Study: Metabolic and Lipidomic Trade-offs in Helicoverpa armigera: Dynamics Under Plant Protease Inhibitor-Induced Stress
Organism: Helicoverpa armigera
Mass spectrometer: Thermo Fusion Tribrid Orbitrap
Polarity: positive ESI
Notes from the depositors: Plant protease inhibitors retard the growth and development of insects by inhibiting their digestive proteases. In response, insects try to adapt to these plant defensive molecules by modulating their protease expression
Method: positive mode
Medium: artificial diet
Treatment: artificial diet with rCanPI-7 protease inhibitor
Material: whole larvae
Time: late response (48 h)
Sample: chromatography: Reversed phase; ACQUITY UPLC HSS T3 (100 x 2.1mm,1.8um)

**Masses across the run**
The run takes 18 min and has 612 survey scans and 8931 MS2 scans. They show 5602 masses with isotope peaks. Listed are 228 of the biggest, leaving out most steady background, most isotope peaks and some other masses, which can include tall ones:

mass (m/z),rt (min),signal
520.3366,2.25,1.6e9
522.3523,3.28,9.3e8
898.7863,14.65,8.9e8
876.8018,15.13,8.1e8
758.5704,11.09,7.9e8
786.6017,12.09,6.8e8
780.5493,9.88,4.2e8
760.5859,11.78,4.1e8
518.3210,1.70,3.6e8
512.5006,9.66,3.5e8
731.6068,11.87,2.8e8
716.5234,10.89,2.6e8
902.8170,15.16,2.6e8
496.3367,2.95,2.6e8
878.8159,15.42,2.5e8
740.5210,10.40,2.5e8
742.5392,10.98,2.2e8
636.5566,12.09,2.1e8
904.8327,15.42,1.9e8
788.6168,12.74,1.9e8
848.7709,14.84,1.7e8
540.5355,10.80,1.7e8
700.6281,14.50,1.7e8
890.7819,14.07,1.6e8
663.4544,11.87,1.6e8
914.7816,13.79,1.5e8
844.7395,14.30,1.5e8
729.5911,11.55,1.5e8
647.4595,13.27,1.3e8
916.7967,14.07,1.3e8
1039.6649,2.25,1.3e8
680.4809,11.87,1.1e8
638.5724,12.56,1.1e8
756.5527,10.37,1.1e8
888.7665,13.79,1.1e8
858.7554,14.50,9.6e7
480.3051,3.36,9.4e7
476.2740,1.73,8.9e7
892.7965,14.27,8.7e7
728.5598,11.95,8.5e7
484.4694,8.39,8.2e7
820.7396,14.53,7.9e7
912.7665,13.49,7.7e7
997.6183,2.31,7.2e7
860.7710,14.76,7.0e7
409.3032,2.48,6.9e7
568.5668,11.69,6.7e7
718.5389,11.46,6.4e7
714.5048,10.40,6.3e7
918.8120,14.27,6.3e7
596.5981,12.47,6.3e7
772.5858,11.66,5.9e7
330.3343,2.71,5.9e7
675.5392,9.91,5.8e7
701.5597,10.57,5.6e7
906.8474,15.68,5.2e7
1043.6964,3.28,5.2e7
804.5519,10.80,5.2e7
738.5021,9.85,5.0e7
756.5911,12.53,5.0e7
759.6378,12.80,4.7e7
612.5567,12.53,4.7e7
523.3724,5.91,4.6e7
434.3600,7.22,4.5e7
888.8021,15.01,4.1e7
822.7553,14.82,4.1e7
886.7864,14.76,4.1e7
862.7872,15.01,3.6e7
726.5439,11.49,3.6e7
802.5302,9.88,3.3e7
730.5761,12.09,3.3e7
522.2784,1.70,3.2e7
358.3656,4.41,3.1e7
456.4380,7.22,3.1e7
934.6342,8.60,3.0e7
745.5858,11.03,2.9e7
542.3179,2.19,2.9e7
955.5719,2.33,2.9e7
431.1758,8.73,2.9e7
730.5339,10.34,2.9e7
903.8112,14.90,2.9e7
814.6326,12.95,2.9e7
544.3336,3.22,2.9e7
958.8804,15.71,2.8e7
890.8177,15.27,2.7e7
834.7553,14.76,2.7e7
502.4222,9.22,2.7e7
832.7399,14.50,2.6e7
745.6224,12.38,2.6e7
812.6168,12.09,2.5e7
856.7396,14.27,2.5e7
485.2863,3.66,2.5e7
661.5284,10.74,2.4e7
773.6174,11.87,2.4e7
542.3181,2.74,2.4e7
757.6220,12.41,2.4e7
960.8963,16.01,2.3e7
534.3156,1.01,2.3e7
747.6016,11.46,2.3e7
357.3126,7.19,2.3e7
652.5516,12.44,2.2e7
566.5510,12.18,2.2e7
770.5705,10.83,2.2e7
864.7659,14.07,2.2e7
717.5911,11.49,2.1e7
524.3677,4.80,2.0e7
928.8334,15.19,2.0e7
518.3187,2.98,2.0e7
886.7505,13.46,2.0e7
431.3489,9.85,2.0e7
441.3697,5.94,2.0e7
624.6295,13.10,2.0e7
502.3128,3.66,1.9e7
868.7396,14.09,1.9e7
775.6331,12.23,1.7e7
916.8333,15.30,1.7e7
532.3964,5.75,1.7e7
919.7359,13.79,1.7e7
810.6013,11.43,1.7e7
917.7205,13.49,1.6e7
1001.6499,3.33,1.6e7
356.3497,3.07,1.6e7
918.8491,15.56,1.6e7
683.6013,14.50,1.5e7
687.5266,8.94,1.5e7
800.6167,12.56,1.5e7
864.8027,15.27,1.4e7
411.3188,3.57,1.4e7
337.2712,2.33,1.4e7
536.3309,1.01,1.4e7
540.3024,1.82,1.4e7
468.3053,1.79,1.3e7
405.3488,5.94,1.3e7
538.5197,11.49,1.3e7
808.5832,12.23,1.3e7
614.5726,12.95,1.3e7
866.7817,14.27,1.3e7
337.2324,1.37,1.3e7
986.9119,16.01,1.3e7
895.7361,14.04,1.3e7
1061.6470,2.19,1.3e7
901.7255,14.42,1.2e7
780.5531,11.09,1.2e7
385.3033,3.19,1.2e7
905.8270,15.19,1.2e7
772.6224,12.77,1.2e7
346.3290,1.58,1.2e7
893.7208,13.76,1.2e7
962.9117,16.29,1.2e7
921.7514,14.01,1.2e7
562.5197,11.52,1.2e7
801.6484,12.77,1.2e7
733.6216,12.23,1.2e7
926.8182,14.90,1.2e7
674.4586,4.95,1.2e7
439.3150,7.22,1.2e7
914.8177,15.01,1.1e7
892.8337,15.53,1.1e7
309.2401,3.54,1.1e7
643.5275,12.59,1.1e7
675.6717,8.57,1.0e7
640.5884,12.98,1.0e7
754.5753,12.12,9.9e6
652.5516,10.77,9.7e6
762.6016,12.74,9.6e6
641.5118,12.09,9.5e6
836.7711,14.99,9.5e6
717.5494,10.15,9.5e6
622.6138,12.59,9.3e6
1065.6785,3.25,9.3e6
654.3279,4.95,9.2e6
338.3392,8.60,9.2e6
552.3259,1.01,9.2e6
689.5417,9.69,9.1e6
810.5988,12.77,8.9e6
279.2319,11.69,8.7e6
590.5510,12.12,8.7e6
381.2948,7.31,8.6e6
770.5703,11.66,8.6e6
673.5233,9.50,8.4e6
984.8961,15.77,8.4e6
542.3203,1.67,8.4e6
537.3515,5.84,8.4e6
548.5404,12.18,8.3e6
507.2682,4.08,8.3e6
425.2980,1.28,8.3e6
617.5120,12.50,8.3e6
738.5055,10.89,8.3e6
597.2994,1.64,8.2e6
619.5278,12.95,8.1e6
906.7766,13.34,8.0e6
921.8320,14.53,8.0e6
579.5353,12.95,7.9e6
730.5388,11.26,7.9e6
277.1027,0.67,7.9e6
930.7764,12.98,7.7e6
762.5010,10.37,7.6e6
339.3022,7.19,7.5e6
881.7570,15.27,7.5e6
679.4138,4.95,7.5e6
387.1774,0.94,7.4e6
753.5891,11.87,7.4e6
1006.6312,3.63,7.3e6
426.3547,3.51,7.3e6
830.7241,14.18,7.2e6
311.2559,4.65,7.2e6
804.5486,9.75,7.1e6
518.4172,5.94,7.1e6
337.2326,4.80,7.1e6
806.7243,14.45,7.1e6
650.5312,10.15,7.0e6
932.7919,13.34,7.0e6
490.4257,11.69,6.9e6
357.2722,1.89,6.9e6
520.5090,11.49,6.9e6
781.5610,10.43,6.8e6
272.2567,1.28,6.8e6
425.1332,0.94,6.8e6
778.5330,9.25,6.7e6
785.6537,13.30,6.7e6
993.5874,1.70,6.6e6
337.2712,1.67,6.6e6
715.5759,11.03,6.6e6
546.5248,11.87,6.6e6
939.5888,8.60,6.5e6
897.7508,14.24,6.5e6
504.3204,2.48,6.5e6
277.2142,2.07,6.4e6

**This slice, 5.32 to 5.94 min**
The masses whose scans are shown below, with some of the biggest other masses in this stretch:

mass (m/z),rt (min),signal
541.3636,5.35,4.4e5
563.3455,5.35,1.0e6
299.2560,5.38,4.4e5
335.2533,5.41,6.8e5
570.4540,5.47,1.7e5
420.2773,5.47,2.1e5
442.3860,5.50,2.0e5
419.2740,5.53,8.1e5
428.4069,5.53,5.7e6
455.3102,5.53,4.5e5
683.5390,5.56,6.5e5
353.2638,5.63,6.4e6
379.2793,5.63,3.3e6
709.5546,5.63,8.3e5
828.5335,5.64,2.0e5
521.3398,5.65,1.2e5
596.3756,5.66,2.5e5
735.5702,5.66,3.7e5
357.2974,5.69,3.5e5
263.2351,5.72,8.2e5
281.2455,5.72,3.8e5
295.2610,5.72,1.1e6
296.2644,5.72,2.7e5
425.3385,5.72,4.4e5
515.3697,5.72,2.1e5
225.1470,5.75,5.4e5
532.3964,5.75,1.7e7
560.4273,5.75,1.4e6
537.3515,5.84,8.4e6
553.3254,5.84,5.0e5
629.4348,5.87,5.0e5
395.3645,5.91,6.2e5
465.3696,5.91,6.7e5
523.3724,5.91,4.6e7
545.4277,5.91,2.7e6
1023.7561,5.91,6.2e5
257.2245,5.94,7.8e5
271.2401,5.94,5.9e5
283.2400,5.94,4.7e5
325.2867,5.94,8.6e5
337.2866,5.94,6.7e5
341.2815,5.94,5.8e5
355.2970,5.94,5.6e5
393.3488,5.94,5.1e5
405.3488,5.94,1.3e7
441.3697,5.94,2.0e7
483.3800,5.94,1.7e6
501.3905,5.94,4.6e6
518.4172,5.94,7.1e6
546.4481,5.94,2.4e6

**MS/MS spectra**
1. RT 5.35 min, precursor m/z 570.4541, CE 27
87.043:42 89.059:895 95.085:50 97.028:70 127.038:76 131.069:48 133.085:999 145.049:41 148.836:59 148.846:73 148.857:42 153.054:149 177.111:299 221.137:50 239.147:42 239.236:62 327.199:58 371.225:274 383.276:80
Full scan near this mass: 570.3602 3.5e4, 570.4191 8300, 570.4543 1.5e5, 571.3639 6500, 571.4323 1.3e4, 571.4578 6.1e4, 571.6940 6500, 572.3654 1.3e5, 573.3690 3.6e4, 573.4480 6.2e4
C29H64NO9+; most likely C29H60O9 as [M+NH4]+. No structure assigned. (p = 0.92). Likely class: Organooxygen compounds.
Peak formulas, by exact mass: 87.043 C4H7O2+ | 89.059 C4H9O2+ | 95.085 C7H11+ | 97.028 C5H5O2+ | 127.038 C6H7O3+ | 131.069 C6H11O3+ | 133.085 C6H13O3+ | 145.049 C6H9O4+ | 153.054 C8H9O3+ | 177.111 C8H17O4+ | 221.137 C10H21O5+ | 239.147 C10H23O6+ | 239.236 C16H31O+ | 327.199 C14H31O8+ | 371.225 C16H35O9+ loss of C13H29N
Candidates for C29H60O9 [M+NH4]+, with the chance of each: 26% CCCCCCCCCCCC(C)OCCOCCOCCOCCOCCOCCOCCOCCO | 14% CCCCCCCCCCCCCOCCOCCOCCOCCOCCOCCOCCOCCO | 4% CCCCCCCCCCC(CC)OCCOCCOCCOCCOCCOCCOCCOCCO (in silico) | 3% CCCCCCC(CCCCCC)OCCOCCOCCOCCOCCOCCOCCOCCO (in silico) | 53% something else

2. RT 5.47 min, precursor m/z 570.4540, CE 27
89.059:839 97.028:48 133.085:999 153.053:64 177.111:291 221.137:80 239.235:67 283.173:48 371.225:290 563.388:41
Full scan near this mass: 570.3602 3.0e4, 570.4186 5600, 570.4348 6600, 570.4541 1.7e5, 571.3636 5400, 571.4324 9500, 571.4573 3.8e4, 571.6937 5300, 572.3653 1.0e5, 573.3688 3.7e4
C29H64NO9+; most likely C29H60O9 as [M+NH4]+. No structure assigned. (p = 0.93). Likely class: Organooxygen compounds.
Peak formulas, by exact mass: 89.059 C4H9O2+ | 97.028 C5H5O2+ | 133.085 C6H13O3+ | 153.053 C8H9O3+ | 177.111 C8H17O4+ | 221.137 C10H21O5+ | 239.235 C16H31O+ | 283.173 C12H27O7+ | 371.225 C16H35O9+ loss of C13H29N
Candidates for C29H60O9 [M+NH4]+, with the chance of each: 26% CCCCCCCCCCCC(C)OCCOCCOCCOCCOCCOCCOCCOCCO | 14% CCCCCCCCCCCCCOCCOCCOCCOCCOCCOCCOCCOCCO | 4% CCCCCCCCCCC(CC)OCCOCCOCCOCCOCCOCCOCCOCCO (in silico) | 3% CCCCCCC(CCCCCC)OCCOCCOCCOCCOCCOCCOCCOCCO (in silico) | 53% something else

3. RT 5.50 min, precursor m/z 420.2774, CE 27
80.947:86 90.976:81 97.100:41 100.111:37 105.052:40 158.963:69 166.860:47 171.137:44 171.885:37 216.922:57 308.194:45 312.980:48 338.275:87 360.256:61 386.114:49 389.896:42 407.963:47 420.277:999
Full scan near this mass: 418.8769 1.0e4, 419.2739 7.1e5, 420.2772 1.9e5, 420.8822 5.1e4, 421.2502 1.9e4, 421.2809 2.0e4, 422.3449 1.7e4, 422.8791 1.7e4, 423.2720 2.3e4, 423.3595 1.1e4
Best ion formula, uncertain: C23H40NaO5+. What was isolated is the M+1 isotope of that ion.

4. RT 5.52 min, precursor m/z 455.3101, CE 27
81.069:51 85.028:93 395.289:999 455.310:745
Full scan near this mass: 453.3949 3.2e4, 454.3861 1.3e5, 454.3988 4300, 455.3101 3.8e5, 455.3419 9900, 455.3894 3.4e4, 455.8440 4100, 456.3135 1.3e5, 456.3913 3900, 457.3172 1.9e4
C27H44NaO4+; most likely C27H44O4 as [M+Na]+. No structure assigned. (p = 0.96).
Peak formulas, by exact mass: 81.069 C6H9+ | 85.028 C4H5O2+ | 395.289 C25H40NaO2+ loss of C2H4O2 | 455.310 precursor

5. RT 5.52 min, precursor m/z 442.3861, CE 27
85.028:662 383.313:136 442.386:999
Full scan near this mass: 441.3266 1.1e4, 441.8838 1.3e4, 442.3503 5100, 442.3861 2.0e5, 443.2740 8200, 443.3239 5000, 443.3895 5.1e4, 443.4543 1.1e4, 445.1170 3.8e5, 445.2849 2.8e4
The ion is C26H52NO4+. (p = 1.00). Likely class: Fatty Acyls.
Peak formulas, by exact mass: 85.028 C4H5O2+ | 383.313 C23H43O4+ loss of C3H9N | 442.386 precursor

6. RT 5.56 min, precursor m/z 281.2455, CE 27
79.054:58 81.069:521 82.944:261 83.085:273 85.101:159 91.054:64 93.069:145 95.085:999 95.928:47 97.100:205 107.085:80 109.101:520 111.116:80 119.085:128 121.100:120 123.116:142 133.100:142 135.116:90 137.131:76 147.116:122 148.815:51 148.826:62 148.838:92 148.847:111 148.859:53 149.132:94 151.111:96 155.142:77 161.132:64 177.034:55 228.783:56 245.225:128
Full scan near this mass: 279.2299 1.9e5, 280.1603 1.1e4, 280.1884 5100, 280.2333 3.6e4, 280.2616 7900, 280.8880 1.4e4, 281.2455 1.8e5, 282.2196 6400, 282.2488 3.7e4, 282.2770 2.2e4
The ion is C18H33O2+. (p = 1.00). Likely class: Fatty Acyls.
Peak formulas, by exact mass: 79.054 C6H7+ | 81.069 C6H9+ | 83.085 C6H11+ loss of C12H22O2 | 85.101 C6H13+ loss of C12H20O2 | 91.054 C7H7+ | 93.069 C7H9+ loss of C11H24O2 | 95.085 C7H11+ loss of C11H22O2 | 97.100 C7H13+ loss of C11H20O2 | 107.085 C8H11+ loss of C10H22O2 | 109.101 C8H13+ loss of C10H20O2 | 111.116 C8H15+ loss of C10H18O2 | 119.085 C9H11+ | 121.100 C9H13+ loss of C9H20O2 | 123.116 C9H15+ loss of C9H18O2 | 133.100 C10H13+ | 135.116 C10H15+ loss of C8H18O2 | 137.131 C10H17+ loss of C8H16O2 | 147.116 C11H15+ | 149.132 C11H17+ loss of C7H16O2 | 151.111 C10H15O+ loss of C8H18O | 155.142 C10H19O+ loss of C8H14O | 245.225 C18H29+ loss of 2 H2O

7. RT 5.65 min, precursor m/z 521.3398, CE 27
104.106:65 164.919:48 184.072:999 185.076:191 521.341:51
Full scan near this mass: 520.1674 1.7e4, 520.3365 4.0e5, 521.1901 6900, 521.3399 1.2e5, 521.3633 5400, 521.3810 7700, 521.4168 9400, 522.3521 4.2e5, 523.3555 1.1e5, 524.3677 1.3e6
A weak lead: LPC 18:2, C26H50NO7P, [M+H]+. What was isolated is the M+1 isotope of that ion. (p = 0.68)

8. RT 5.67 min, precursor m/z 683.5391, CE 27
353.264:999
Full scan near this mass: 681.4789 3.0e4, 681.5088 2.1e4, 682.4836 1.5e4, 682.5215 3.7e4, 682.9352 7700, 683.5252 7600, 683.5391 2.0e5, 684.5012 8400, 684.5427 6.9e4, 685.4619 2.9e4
The ion is C38H76NaO8+. (p = 0.95)

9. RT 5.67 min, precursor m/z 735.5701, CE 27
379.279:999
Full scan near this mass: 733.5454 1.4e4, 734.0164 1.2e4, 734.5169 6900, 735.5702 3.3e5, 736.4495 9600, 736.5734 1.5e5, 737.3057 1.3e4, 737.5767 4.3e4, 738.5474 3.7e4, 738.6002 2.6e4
Probably MG 18:1, C21H40O4, as [2M+Na]+. Another ion of the same compound would help confirm this. (p = 0.78)

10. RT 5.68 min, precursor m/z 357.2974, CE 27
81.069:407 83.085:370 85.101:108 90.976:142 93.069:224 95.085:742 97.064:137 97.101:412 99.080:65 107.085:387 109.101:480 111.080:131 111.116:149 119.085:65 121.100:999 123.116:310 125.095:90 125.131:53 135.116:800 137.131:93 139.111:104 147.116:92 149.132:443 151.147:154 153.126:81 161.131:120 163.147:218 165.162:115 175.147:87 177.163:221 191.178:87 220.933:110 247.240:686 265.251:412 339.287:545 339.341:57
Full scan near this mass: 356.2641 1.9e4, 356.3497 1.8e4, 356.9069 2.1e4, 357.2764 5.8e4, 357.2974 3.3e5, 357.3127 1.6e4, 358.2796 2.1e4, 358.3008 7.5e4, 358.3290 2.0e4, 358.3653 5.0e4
Appears at about the same time as scan 9, and together they fit one molecule, C21H40O4, as [2M+Na]+ there and [M+H]+ here. Lipid MG 18:1 (C21H40O4, [M+H]+), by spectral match. Double-bond position and branching are not determined. (monoacylglycerol).
Peak formulas, by exact mass: 81.069 C6H9+ | 83.085 C6H11+ | 85.101 C6H13+ | 93.069 C7H9+ | 95.085 C7H11+ | 97.064 C6H9O+ | 97.101 C7H13+ | 107.085 C8H11+ | 109.101 C8H13+ | 111.080 C7H11O+ | 111.116 C8H15+ | 121.100 C9H13+ | 123.116 C9H15+ | 125.095 C8H13O+ | 135.116 C10H15+ | 137.131 C10H17+ | 139.111 C9H15O+ | 149.132 C11H17+ | 151.147 C11H19+ | 153.126 C10H17O+ | 163.147 C12H19+ | 165.162 C12H21+ loss of C9H20O4 | 177.163 C13H21+ | 191.178 C14H23+ | 247.240 C18H31+ | 265.251 C18H33O+ loss of C3H8O3 | 339.287 C21H39O3+ loss of H2O

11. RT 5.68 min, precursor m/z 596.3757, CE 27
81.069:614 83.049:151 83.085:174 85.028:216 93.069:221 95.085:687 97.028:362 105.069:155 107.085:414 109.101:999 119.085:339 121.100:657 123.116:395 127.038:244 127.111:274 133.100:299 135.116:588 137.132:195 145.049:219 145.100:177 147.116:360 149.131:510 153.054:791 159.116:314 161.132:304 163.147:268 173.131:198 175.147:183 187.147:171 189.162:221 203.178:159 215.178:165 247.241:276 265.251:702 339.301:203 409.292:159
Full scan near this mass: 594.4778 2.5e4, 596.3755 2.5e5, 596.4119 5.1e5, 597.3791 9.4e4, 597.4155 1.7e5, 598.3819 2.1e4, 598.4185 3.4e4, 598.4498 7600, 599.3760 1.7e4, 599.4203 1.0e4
Small ions: 119.085 C9H11+, 95.085 C7H11+, 93.069 C7H9+, 83.085 C6H11+. Tentative formulas, best first: C32H54NO9+, score 0.11. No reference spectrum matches. The spectrum may be mixed.

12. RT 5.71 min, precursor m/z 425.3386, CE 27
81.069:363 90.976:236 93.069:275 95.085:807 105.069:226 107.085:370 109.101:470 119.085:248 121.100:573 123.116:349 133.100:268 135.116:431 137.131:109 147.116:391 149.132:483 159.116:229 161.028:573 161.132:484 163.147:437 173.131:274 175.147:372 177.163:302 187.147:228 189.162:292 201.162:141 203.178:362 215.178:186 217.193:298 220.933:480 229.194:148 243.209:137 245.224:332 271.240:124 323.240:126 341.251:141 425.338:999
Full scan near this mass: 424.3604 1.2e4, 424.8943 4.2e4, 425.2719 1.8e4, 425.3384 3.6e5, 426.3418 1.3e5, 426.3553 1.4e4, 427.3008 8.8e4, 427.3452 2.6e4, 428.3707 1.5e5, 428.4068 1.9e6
The ion is C29H45O2+. (p = 1.00).
Peak formulas, by exact mass: 81.069 C6H9+ | 93.069 C7H9+ | 95.085 C7H11+ | 105.069 C8H9+ | 107.085 C8H11+ | 109.101 C8H13+ | 119.085 C9H11+ | 121.100 C9H13+ | 123.116 C9H15+ | 133.100 C10H13+ | 135.116 C10H15+ | 137.131 C10H17+ | 147.116 C11H15+ | 149.132 C11H17+ | 159.116 C12H15+ | 161.132 C12H17+ | 163.147 C12H19+ | 173.131 C13H17+ | 175.147 C13H19+ | 177.163 C13H21+ | 187.147 C14H19+ | 189.162 C14H21+ | 201.162 C15H21+ | 203.178 C15H23+ | 215.178 C16H23+ | 217.193 C16H25+ | 229.194 C17H25+ loss of C12H20O2 | 243.209 C18H27+ loss of C11H18O2 | 245.224 C18H29+ loss of C11H16O2 | 271.240 C20H31+ loss of C9H14O2 | 425.338 precursor

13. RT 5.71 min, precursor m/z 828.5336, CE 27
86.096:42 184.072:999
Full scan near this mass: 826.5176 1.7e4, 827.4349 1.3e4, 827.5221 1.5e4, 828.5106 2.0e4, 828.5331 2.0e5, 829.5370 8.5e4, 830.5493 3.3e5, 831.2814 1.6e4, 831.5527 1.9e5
[M+H]+ of C44H78NO11P; a weak lead is CCCCCC=CCC1C(=CC2OC2CCCC(=O)OC(COC(=O)CCCCCCCCCCCCCCC)COP(=O)([O-])OCC[N+](C)(C)C)C(=O)CC1O or something close to it. (p = 0.51). Likely class: Glycerophospholipids.
Peak formulas, by exact mass: 86.096 C5H12N+ | 184.072 C5H15NO4P+
Candidates for C44H78NO11P [M+H]+, with the chance of each: 42% CCCCCC=CCC1C(=CC2OC2CCCC(=O)OC(COC(=O)CCCCCCCCCCCCCCC)COP(=O)([O-])OCC[N+](C)(C)C)C(=O)CC1O | 4% CCCCCCC=CCCCCCCCC(=O)OCC(COP(=O)([O-])OCC[N+](C)(C)C)OC(=O)CCCC=CCC1C(O)CC(=O)C1C=CC(O)CCCCC | 4% CCCCCCC=CCCCCCCCC(=O)OC(COC(=O)CCCC=CCC1C(O)CC(=O)C1C=CC(O)CCCCC)COP(=O)([O-])OCC[N+](C)(C)C | 50% something else

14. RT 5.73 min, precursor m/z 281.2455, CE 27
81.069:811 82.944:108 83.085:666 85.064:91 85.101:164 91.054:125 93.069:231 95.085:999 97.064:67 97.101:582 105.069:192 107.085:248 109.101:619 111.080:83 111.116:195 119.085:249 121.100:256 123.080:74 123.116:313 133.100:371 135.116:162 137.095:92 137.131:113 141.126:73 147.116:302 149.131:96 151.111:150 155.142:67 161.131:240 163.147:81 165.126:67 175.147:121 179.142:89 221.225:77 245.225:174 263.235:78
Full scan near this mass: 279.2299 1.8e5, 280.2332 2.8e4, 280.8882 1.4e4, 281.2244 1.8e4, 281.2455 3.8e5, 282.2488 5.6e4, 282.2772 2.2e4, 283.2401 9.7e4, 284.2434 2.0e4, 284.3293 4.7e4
The ion is C18H33O2+. (p = 1.00). Likely class: Fatty Acyls.
Peak formulas, by exact mass: 81.069 C6H9+ | 83.085 C6H11+ loss of C12H22O2 | 85.064 C5H9O+ loss of C13H24O | 85.101 C6H13+ loss of C12H20O2 | 91.054 C7H7+ | 93.069 C7H9+ loss of C11H24O2 | 95.085 C7H11+ loss of C11H22O2 | 97.064 C6H9O+ loss of C12H24O | 97.101 C7H13+ loss of C11H20O2 | 105.069 C8H9+ | 107.085 C8H11+ loss of C10H22O2 | 109.101 C8H13+ loss of C10H20O2 | 111.080 C7H11O+ loss of C11H22O | 111.116 C8H15+ loss of C10H18O2 | 119.085 C9H11+ | 121.100 C9H13+ loss of C9H20O2 | 123.080 C8H11O+ loss of C10H22O | 123.116 C9H15+ loss of C9H18O2 | 133.100 C10H13+ | 135.116 C10H15+ loss of C8H18O2 | 137.095 C9H13O+ loss of C9H20O | 137.131 C10H17+ loss of C8H16O2 | 141.126 C9H17O+ loss of C9H16O | 147.116 C11H15+ | 149.131 C11H17+ loss of C7H16O2 | 151.111 C10H15O+ loss of C8H18O | 155.142 C10H19O+ loss of C8H14O | 163.147 C12H19+ loss of C6H14O2 | 165.126 C11H17O+ loss of C7H16O | 179.142 C12H19O+ loss of C6H14O | 221.225 C16H29+ loss of C2H4O2 | 245.225 C18H29+ loss of 2 H2O | 263.235 C18H31O+ loss of H2O

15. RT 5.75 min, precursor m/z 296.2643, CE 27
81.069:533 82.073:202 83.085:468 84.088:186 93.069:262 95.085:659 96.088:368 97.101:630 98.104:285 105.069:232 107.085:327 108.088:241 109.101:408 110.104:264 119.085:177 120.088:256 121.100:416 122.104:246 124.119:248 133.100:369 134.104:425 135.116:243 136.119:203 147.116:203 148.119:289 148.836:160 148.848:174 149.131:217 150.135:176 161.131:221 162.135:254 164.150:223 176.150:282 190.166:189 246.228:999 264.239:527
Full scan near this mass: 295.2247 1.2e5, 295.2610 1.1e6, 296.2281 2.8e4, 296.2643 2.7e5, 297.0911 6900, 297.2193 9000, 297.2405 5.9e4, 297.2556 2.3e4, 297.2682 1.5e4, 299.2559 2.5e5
Best ion formula, uncertain: C19H35O2+. What was isolated is the M+1 isotope of that ion.

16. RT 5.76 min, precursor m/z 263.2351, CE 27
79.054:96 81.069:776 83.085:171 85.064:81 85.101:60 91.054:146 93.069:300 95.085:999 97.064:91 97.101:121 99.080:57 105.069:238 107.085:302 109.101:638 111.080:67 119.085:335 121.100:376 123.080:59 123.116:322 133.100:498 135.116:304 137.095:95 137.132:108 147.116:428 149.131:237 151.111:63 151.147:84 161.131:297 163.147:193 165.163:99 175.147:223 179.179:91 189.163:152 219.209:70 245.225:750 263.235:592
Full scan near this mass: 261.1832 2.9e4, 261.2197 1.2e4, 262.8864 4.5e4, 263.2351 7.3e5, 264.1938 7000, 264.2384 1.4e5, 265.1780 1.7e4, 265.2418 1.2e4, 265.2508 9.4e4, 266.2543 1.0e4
The ion is C18H31O+. (p = 1.00). Likely class: Fatty Acyls.
Peak formulas, by exact mass: 79.054 C6H7+ loss of C12H24O | 81.069 C6H9+ loss of C12H22O | 83.085 C6H11+ loss of C12H20O | 85.064 C5H9O+ loss of C13H22 | 85.101 C6H13+ loss of C12H18O | 91.054 C7H7+ loss of C11H24O | 93.069 C7H9+ loss of C11H22O | 95.085 C7H11+ loss of C11H20O | 97.064 C6H9O+ loss of C12H22 | 97.101 C7H13+ loss of C11H18O | 99.080 C6H11O+ loss of C12H20 | 105.069 C8H9+ loss of C10H22O | 107.085 C8H11+ loss of C10H20O | 109.101 C8H13+ loss of C10H18O | 111.080 C7H11O+ loss of C11H20 | 119.085 C9H11+ loss of C9H20O | 121.100 C9H13+ loss of C9H18O | 123.080 C8H11O+ loss of C10H20 | 123.116 C9H15+ loss of C9H16O | 133.100 C10H13+ loss of C8H18O | 135.116 C10H15+ loss of C8H16O | 137.095 C9H13O+ loss of C9H18 | 137.132 C10H17+ loss of C8H14O | 147.116 C11H15+ loss of C7H16O | 149.131 C11H17+ loss of C7H14O | 151.111 C10H15O+ loss of C8H16 | 151.147 C11H19+ loss of C7H12O | 161.131 C12H17+ loss of C6H14O | 163.147 C12H19+ loss of C6H12O | 165.163 C12H21+ loss of C6H10O | 175.147 C13H19+ loss of C5H12O | 179.179 C13H23+ loss of C5H8O | 189.163 C14H21+ loss of C4H10O | 219.209 C16H27+ loss of C2H4O | 245.225 C18H29+ loss of H2O | 263.235 precursor

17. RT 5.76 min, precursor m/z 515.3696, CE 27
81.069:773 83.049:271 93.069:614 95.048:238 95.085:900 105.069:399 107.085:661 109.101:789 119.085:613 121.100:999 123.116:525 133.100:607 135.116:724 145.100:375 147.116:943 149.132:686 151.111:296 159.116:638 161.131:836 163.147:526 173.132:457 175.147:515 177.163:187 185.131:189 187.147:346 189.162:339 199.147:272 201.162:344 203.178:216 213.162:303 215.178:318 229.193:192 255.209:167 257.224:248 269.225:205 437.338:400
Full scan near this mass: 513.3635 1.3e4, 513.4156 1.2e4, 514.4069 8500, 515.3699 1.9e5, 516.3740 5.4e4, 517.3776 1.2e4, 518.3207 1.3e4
C32H51O5+; most likely C32H50O5 as [M+H]+. No structure assigned. (p = 0.92). Likely class: Prenol lipids.
Peak formulas, by exact mass: 81.069 C6H9+ | 83.049 C5H7O+ | 93.069 C7H9+ | 95.048 C6H7O+ | 95.085 C7H11+ | 105.069 C8H9+ | 107.085 C8H11+ | 109.101 C8H13+ | 119.085 C9H11+ | 121.100 C9H13+ | 123.116 C9H15+ | 133.100 C10H13+ | 135.116 C10H15+ | 145.100 C11H13+ | 147.116 C11H15+ | 149.132 C11H17+ | 151.111 C10H15O+ | 159.116 C12H15+ | 161.131 C12H17+ | 163.147 C12H19+ | 173.132 C13H17+ | 175.147 C13H19+ | 177.163 C13H21+ | 185.131 C14H17+ | 187.147 C14H19+ | 189.162 C14H21+ | 199.147 C15H19+ | 201.162 C15H21+ | 203.178 C15H23+ | 213.162 C16H21+ | 215.178 C16H23+ | 229.193 C17H25+ | 255.209 C19H27+ | 257.224 C19H29+ | 269.225 C20H29+ | 437.338 C30H45O2+ loss of C2H6O3

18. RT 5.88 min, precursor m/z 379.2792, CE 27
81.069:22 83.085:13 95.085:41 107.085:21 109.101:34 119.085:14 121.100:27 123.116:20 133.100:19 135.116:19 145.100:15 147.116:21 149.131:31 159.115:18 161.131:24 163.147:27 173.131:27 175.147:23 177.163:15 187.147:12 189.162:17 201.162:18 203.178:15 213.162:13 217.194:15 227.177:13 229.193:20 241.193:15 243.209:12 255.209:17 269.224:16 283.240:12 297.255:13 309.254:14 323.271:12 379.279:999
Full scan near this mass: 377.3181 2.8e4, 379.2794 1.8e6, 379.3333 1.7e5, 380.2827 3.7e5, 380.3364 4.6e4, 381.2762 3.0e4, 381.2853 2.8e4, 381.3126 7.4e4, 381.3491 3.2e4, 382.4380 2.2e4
This mass peaks at the same time as that of scan 9, and the two masses fit one molecule, C21H40O4, as [2M+Na]+ there and [M+Na]+ here. A weak lead: MG 18:1, C21H40O4, [M+Na]+. Another ion of the same compound would help confirm this. (p = 0.60).
Peak formulas, by exact mass: 81.069 C6H9+ | 83.085 C6H11+ | 95.085 C7H11+ | 107.085 C8H11+ | 109.101 C8H13+ | 119.085 C9H11+ | 121.100 C9H13+ | 123.116 C9H15+ | 133.100 C10H13+ | 135.116 C10H15+ | 145.100 C11H13+ | 147.116 C11H15+ | 149.131 C11H17+ | 159.115 C12H15+ | 161.131 C12H17+ | 163.147 C12H19+ | 175.147 C13H19+ | 177.163 C13H21+ | 187.147 C14H19+ | 241.193 C18H25+ | 255.209 C19H27+ | 379.279 precursor

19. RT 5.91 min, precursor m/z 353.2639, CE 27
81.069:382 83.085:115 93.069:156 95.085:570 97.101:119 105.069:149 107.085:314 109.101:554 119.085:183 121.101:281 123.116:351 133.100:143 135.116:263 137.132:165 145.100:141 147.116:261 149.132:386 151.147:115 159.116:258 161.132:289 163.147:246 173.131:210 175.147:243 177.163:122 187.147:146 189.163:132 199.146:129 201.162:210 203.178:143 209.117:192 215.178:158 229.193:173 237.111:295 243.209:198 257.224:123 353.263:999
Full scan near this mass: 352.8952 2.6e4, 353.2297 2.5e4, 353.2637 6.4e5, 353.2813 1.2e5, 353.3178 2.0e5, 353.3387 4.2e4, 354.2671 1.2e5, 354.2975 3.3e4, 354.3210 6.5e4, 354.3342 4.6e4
Best ion formula, uncertain: C19H38NaO4+. A better scan would help confirm this. (p = 0.69).
Peak formulas, by exact mass: 81.069 C6H9+ | 83.085 C6H11+ | 93.069 C7H9+ | 95.085 C7H11+ | 97.101 C7H13+ | 105.069 C8H9+ | 107.085 C8H11+ | 109.101 C8H13+ | 119.085 C9H11+ | 121.101 C9H13+ | 123.116 C9H15+ | 133.100 C10H13+ | 135.116 C10H15+ | 137.132 C10H17+ | 145.100 C11H13+ | 147.116 C11H15+ | 149.132 C11H17+ | 151.147 C11H19+ | 159.116 C12H15+ | 161.132 C12H17+ | 163.147 C12H19+ | 173.131 C13H17+ | 175.147 C13H19+ | 177.163 C13H21+ | 187.147 C14H19+ | 189.163 C14H21+ | 215.178 C16H23+ | 229.193 C17H25+ | 243.209 C18H27+ | 353.263 precursor

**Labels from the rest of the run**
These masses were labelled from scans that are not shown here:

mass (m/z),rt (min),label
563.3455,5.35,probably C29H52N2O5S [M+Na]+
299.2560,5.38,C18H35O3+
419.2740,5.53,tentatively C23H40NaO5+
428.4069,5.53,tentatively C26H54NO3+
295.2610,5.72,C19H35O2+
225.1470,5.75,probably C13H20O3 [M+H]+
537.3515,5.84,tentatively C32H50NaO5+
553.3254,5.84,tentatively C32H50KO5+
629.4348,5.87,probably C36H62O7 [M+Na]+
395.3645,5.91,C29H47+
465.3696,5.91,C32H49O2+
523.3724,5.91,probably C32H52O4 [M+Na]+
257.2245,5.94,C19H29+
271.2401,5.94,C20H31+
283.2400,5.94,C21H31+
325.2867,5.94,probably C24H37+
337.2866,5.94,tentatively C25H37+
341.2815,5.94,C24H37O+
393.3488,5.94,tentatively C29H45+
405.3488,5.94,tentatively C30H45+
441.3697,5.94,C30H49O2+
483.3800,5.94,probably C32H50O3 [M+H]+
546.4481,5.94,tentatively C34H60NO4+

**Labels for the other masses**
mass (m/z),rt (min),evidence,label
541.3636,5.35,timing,probably [M+H]+ of the molecule that gives 563.3455 (C29H52N2O5S)
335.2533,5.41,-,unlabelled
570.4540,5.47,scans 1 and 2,probably C29H60O9 [M+NH4]+
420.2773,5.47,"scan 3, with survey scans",probably an isotope peak of 419.2740
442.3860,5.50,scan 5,C26H52NO4+
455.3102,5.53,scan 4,probably C27H44O4 [M+Na]+
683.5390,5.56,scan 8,C38H76NaO8+
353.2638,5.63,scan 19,tentatively C19H38NaO4+
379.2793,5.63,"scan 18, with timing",probably [M+Na]+ of the molecule that gives 357.2974 (putatively MG 18:1)
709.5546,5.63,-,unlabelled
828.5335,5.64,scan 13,"tentatively CCCCCC=CCC1C(=CC2OC2CCCC(=O)OC(COC(=O)CCCCCCCCCCCCCCC)COP(=O)([O-])OCC[N+](C)(C)C)C(=O)CC1O or an isomer, C44H78NO11P [M+H]+"
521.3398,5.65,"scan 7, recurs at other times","perhaps an isotope peak of C26H51NO7P+ (perhaps background, or a peak's tail)"
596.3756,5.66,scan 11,unlabelled
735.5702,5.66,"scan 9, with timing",probably [2M+Na]+ of the molecule that gives 357.2974 (putatively MG 18:1)
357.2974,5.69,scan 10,"putatively MG 18:1, C21H40O4 [M+H]+"
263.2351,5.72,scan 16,C18H31O+
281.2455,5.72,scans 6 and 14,C18H33O2+
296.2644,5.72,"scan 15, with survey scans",probably an isotope peak of 295.2610
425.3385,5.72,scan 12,C29H45O2+
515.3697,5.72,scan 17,probably C32H50O5 [M+H]+
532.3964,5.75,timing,probably [M+NH4]+ of the molecule that gives 515.3697 (C32H50O5)
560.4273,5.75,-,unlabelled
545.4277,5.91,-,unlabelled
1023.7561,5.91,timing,probably [2M+Na]+ of the molecule that gives 523.3724 (C32H52O4)
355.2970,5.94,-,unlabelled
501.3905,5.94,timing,probably [M+H]+ of the molecule that gives 523.3724 (C32H52O4)
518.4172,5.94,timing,probably [M+NH4]+ of the molecule that gives 523.3724 (C32H52O4)

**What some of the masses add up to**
- At 5.35 min, 2 masses probably come from one molecule, C29H52N2O5S: 563.3455 [M+Na]+ and 541.3636 [M+H]+.
- At 5.69 min, 3 masses probably come from one molecule, putatively MG 18:1 (C21H40O4): 357.2974 [M+H]+, 379.2793 [M+Na]+ and 735.5702 [2M+Na]+.
- At 5.72 min, 2 masses probably come from one molecule, C32H50O5: 515.3697 [M+H]+ and 532.3964 [M+NH4]+.
- At 5.91 min, 4 masses probably come from one molecule, C32H52O4: 523.3724 [M+Na]+, 501.3905 [M+H]+, 518.4172 [M+NH4]+ and 1023.7561 [2M+Na]+.